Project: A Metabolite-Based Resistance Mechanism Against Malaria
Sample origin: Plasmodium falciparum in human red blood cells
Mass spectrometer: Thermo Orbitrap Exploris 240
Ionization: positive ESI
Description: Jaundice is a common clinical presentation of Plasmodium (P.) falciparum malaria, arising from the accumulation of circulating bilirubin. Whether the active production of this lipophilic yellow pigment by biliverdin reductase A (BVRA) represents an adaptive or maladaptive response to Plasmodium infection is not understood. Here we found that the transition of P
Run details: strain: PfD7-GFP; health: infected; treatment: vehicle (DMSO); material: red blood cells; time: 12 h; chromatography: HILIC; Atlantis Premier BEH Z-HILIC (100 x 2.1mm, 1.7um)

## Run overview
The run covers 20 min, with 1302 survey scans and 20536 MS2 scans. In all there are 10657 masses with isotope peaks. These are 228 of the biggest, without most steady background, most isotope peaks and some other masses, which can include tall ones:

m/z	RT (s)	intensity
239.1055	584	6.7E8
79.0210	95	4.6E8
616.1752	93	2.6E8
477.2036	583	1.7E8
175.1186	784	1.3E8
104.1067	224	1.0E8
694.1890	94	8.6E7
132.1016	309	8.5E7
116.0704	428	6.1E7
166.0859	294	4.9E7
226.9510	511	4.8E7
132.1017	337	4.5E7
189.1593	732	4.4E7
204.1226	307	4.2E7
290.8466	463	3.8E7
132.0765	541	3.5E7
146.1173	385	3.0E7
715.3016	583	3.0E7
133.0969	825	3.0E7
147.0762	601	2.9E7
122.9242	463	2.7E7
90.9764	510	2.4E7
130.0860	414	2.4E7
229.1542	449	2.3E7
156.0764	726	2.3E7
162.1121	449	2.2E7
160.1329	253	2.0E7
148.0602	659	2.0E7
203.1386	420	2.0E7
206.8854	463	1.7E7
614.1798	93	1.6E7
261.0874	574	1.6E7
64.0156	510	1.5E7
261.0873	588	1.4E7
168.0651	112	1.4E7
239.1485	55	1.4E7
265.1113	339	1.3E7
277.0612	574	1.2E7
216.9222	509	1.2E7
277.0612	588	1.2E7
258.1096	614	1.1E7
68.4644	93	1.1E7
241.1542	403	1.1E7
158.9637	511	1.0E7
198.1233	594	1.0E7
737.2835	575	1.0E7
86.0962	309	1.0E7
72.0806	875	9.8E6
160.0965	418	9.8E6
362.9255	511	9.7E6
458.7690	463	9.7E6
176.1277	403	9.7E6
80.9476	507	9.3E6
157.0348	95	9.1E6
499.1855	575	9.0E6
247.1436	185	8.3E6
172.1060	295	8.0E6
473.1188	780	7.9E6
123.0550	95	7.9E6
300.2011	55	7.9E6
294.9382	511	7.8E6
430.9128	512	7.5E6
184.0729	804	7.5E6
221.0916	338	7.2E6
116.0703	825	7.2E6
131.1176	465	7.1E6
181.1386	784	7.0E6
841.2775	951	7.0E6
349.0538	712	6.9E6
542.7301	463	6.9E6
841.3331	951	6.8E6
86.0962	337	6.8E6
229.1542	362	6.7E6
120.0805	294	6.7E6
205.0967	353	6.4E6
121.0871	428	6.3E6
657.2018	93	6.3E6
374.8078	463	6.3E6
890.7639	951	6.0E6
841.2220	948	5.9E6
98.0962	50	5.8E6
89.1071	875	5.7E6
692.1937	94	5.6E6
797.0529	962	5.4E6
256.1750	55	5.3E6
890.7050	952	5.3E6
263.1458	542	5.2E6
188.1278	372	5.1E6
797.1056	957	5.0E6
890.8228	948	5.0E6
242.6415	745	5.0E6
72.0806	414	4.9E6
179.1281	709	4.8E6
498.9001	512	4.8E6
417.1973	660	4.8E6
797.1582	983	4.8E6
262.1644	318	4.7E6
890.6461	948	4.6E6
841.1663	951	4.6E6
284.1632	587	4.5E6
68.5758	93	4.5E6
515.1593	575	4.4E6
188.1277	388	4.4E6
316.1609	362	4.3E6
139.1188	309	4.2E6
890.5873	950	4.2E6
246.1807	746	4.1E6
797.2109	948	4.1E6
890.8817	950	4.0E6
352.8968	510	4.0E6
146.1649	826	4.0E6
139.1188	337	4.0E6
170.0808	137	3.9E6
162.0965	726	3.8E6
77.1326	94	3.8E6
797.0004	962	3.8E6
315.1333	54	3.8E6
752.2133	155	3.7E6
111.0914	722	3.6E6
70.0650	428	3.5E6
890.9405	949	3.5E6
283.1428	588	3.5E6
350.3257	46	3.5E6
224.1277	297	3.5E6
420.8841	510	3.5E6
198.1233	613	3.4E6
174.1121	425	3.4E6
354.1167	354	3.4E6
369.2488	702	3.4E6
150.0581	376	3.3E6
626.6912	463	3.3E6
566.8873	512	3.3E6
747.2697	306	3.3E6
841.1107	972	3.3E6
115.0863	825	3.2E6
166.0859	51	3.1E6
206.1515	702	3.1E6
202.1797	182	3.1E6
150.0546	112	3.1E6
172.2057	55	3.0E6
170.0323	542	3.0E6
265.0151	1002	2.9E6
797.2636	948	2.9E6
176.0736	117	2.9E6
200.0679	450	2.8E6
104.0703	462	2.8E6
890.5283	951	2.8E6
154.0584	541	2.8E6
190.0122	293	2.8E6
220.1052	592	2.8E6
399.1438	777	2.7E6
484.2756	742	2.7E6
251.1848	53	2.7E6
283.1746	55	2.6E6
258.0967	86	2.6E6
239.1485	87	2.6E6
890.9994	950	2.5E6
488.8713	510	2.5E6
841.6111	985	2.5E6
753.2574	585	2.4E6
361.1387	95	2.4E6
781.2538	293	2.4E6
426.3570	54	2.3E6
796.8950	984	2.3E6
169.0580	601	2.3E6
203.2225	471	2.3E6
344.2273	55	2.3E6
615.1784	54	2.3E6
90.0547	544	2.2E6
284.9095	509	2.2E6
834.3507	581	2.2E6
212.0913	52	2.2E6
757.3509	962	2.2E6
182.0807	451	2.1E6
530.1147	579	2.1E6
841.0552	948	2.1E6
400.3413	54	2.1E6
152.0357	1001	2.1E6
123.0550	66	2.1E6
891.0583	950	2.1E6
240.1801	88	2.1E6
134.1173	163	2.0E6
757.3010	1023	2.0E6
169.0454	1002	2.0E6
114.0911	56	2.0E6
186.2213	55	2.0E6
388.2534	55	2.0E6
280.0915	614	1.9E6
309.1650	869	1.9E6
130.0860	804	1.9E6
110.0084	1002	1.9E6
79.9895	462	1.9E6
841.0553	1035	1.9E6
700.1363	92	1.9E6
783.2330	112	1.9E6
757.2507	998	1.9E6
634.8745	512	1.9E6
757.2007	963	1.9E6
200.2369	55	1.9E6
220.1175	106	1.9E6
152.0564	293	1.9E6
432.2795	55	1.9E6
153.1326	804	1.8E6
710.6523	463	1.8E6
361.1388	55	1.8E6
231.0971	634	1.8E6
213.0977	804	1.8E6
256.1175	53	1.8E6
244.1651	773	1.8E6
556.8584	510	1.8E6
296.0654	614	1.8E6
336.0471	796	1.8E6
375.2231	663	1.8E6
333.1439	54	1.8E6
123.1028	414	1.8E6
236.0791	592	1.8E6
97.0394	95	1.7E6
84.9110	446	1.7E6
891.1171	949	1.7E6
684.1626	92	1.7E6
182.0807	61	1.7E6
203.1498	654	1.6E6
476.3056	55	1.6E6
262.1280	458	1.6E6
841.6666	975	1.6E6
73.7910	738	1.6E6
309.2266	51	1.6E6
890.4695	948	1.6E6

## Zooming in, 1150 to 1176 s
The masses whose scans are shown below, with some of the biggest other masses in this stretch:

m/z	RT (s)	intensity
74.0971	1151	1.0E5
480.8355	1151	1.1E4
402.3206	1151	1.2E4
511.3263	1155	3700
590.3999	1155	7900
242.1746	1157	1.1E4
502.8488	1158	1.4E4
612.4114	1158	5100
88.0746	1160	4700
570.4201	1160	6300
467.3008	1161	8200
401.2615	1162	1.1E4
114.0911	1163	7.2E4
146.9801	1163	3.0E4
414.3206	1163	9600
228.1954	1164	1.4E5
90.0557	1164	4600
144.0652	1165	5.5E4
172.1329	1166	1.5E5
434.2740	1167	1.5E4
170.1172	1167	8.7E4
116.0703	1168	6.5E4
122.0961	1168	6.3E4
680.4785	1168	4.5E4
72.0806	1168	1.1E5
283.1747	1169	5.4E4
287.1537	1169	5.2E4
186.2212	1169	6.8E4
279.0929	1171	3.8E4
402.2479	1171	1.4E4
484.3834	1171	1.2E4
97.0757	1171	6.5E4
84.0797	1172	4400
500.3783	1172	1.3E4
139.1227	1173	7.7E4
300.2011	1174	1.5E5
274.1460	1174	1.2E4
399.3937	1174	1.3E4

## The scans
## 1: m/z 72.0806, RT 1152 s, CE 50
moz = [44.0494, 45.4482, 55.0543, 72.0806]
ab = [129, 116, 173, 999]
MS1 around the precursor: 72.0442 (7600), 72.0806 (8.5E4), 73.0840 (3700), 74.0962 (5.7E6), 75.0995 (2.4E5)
C4H10N+; most likely C4H9N as [M+H]+. No structure assigned.
Candidates for C4H9N [M+H]+, with the chance of each:
Pyrrolidine, C1CCNC1 0.18
butan-1-imine, CCCC=N 0.03
none of these 0.79
Assigned peaks:
44.0494: C2H6N+ (loss of C2H4)
55.0543: C4H7+ (loss of NH3)
72.0806: C4H10N+ (precursor)

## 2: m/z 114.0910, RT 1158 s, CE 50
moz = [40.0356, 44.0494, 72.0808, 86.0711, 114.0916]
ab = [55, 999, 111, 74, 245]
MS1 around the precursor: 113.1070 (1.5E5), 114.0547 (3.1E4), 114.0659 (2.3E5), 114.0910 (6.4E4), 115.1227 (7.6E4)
The ion is C6H12NO+.
Assigned peaks:
44.0494: C2H6N+ (loss of C4H6O)
72.0808: C4H10N+ (loss of C2H2O)
114.0916: C6H12NO+ (precursor)

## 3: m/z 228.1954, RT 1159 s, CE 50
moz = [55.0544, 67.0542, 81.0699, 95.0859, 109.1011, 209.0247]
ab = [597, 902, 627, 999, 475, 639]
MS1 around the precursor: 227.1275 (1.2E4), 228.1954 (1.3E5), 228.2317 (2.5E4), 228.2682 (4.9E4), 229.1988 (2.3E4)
The ion is C13H26NO2+.
Assigned peaks:
55.0544: C4H7+
67.0542: C5H7+
81.0699: C6H9+
95.0859: C7H11+
109.1011: C8H13+

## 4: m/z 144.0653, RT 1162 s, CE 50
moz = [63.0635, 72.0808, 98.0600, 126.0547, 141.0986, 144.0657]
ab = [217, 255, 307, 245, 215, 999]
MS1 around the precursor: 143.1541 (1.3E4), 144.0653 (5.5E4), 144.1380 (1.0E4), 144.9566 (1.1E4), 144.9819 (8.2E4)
C6H10NO3+; most likely C6H9NO3 as [M+H]+. No structure assigned.
Candidates for C6H9NO3 [M+H]+, with the chance of each:
5,6-dimethylmorpholine-2,3-dione, CC1NC(=O)C(=O)OC1C 0.28
4-acetyl-3-aminooxolan-2-one, CC(=O)C1COC(=O)C1N 0.10
none of these 0.62
Assigned peaks:
72.0808: C4H10N+ (loss of C2O3)
98.0600: C5H8NO+ (loss of CH2O2)
126.0547: C6H8NO2+ (loss of H2O)
144.0657: C6H10NO3+ (precursor)

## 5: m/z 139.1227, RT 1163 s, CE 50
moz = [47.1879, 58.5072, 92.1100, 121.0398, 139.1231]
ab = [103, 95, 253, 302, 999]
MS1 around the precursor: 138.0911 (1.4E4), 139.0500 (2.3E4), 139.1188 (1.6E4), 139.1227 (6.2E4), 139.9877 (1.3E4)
The ion is C8H15N2+. A better scan would help confirm this.

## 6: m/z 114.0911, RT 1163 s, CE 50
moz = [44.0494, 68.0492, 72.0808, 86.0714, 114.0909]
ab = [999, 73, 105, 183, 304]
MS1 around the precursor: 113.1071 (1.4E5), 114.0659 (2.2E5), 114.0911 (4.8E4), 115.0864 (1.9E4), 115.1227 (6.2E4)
The ion is C6H12NO+.
Assigned peaks:
44.0494: C2H6N+ (loss of C4H6O)
68.0492: C4H6N+ (loss of C2H6O)
72.0808: C4H10N+ (loss of C2H2O)
114.0909: C6H12NO+ (precursor)

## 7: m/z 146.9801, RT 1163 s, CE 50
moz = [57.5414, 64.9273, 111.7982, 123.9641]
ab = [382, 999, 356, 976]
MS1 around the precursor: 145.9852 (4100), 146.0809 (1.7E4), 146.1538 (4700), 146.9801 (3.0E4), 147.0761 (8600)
Reads as inorganic or metal-containing ion.

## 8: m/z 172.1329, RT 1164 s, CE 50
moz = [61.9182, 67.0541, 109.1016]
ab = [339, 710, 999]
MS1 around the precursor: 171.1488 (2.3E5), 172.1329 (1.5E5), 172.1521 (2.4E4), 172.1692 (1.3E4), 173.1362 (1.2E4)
The ion is C9H18NO2+.
Assigned peaks:
67.0541: C5H7+
109.1016: C8H13+ (loss of CH5NO2)

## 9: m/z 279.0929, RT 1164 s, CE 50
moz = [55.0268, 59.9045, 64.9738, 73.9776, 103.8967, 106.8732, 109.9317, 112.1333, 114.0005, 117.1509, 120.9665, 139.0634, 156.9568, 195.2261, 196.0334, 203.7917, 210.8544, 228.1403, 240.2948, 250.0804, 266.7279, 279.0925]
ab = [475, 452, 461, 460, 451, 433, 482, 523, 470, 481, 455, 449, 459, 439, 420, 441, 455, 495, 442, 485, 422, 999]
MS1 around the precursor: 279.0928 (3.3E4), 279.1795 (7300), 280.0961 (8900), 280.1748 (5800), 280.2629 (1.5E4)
Best ion formula, uncertain: C18H16OP+. A better scan would help confirm this. Much of the strong signal is not assigned to this ion.

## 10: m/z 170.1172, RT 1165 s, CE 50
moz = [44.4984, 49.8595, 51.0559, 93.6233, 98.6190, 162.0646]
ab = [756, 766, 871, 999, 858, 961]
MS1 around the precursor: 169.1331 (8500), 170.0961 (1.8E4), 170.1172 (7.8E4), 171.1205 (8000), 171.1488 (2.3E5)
The ion is C9H16NO2+. A better scan would help confirm this. Much of the strong signal is not assigned to this ion.

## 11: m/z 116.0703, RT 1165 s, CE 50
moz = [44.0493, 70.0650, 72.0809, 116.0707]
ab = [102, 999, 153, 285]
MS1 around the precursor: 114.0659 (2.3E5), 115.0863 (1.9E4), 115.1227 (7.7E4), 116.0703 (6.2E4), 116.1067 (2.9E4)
C5H10NO2+; most likely C5H9NO2 as [M+H]+. No structure assigned. Class: Carboxylic acids and derivatives.
Candidates for C5H9NO2 [M+H]+, with the chance of each:
Proline, O=C(O)C1CCCN1 0.36
none of these 0.64
Assigned peaks:
44.0493: C2H6N+ (loss of C3H4O2)
70.0650: C4H8N+ (loss of CH2O2)
72.0809: C4H10N+ (loss of CO2)
116.0707: C5H10NO2+ (precursor)

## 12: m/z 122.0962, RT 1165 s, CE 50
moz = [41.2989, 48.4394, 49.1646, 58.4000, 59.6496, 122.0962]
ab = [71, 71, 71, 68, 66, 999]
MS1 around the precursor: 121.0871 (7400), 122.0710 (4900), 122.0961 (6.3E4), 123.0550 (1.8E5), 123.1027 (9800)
Best ion formula, uncertain: C8H12N+. Another ion of the same compound would help confirm this.

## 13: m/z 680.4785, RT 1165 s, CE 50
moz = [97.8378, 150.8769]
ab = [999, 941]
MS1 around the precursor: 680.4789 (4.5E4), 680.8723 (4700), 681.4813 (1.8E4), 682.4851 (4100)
Best ion formula, uncertain: C42H67NO4P+. Another ion of the same compound would help confirm this. Much of the strong signal is not assigned to this ion.

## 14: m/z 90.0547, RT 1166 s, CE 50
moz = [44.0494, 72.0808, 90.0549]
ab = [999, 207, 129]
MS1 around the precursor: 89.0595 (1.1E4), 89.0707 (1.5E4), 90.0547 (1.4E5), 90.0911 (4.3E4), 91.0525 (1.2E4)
[M+H]+ of C3H7NO2; best candidate, uncertain: Alanine, CC(N)C(=O)O. Class: Carboxylic acids and derivatives.
Candidates for C3H7NO2 [M+H]+, with the chance of each:
Alanine, CC(N)C(=O)O 0.51
Sarcosine, CNCC(=O)O 0.13
none of these 0.36
Assigned peaks:
44.0494: C2H6N+ (loss of CH2O2)
90.0549: C3H8NO2+ (precursor)

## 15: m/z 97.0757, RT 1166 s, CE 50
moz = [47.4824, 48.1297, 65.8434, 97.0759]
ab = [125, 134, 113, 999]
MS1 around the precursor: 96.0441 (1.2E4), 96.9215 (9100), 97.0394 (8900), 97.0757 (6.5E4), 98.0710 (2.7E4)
The ion is C5H9N2+. A better scan would help confirm this.

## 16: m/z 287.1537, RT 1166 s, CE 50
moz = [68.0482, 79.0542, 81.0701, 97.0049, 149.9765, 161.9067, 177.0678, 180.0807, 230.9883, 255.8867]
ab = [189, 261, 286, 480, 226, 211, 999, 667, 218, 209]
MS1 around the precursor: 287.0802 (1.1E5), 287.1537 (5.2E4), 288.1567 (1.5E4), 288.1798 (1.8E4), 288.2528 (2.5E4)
Small ions: 81.0701 C6H9+, 79.0542 C6H7+. The spectrum may be mixed.

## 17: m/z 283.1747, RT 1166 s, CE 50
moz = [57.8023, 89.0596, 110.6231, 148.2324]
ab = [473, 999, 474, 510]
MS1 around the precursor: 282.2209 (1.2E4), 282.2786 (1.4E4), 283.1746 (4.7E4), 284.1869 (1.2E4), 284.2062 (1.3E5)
The ion is C12H27O7+. A better scan would help confirm this. Much of the strong signal is not assigned to this ion.

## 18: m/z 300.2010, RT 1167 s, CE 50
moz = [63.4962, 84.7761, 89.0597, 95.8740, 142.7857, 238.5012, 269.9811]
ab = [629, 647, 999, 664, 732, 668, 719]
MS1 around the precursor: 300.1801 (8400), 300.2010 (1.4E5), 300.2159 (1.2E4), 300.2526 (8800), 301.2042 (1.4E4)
The ion is C12H30NO7+. Another ion of the same compound would help confirm this. Much of the strong signal is not assigned to this ion.

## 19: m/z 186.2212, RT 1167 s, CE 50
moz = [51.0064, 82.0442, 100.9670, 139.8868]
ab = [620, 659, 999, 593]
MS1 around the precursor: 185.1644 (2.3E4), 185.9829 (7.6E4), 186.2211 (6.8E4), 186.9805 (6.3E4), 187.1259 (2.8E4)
The ion is C12H28N+. Much of the strong signal is not assigned to this ion. The spectrum may be mixed.

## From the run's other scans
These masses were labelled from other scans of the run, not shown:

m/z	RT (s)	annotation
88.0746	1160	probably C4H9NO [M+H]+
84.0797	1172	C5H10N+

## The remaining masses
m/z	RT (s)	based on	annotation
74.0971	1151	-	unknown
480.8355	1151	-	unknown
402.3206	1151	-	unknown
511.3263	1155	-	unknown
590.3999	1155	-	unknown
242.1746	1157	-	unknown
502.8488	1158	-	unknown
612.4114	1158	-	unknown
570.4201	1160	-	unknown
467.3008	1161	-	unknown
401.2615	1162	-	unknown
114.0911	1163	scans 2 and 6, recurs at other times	C6H12NO+ (perhaps background, or a peak's tail)
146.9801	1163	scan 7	probably an inorganic or metal-containing ion
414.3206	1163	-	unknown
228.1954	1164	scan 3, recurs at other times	C13H26NO2+ (perhaps background, or a peak's tail)
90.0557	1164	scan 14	tentatively Alanine, C3H7NO2 [M+H]+
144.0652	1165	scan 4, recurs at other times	probably C6H9NO3 [M+H]+ (perhaps background, or a peak's tail)
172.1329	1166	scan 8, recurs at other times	C9H18NO2+ (perhaps background, or a peak's tail)
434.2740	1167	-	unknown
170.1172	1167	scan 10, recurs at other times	probably C9H16NO2+ (the spectrum may be mixed) (perhaps background, or a peak's tail)
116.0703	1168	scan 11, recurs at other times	probably C5H9NO2 [M+H]+ (perhaps background, or a peak's tail)
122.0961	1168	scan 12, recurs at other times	tentatively C8H12N+ (perhaps background, or a peak's tail)
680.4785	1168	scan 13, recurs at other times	tentatively C42H67NO4P+ (the spectrum may be mixed) (perhaps background, or a peak's tail)
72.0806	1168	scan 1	probably C4H9N [M+H]+
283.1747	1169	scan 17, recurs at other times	probably C12H27O7+ (the spectrum may be mixed) (perhaps background, or a peak's tail)
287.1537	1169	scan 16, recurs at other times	unknown (perhaps background, or a peak's tail)
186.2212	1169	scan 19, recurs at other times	probably C12H28N+ (the spectrum may be mixed) (perhaps background, or a peak's tail)
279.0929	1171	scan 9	tentatively C18H16OP+ (the spectrum may be mixed)
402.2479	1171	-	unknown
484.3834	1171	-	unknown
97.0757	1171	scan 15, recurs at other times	probably C5H9N2+ (perhaps background, or a peak's tail)
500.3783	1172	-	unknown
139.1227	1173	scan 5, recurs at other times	probably C8H15N2+ (perhaps background, or a peak's tail)
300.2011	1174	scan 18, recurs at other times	probably C12H30NO7+ (the spectrum may be mixed) (perhaps background, or a peak's tail)
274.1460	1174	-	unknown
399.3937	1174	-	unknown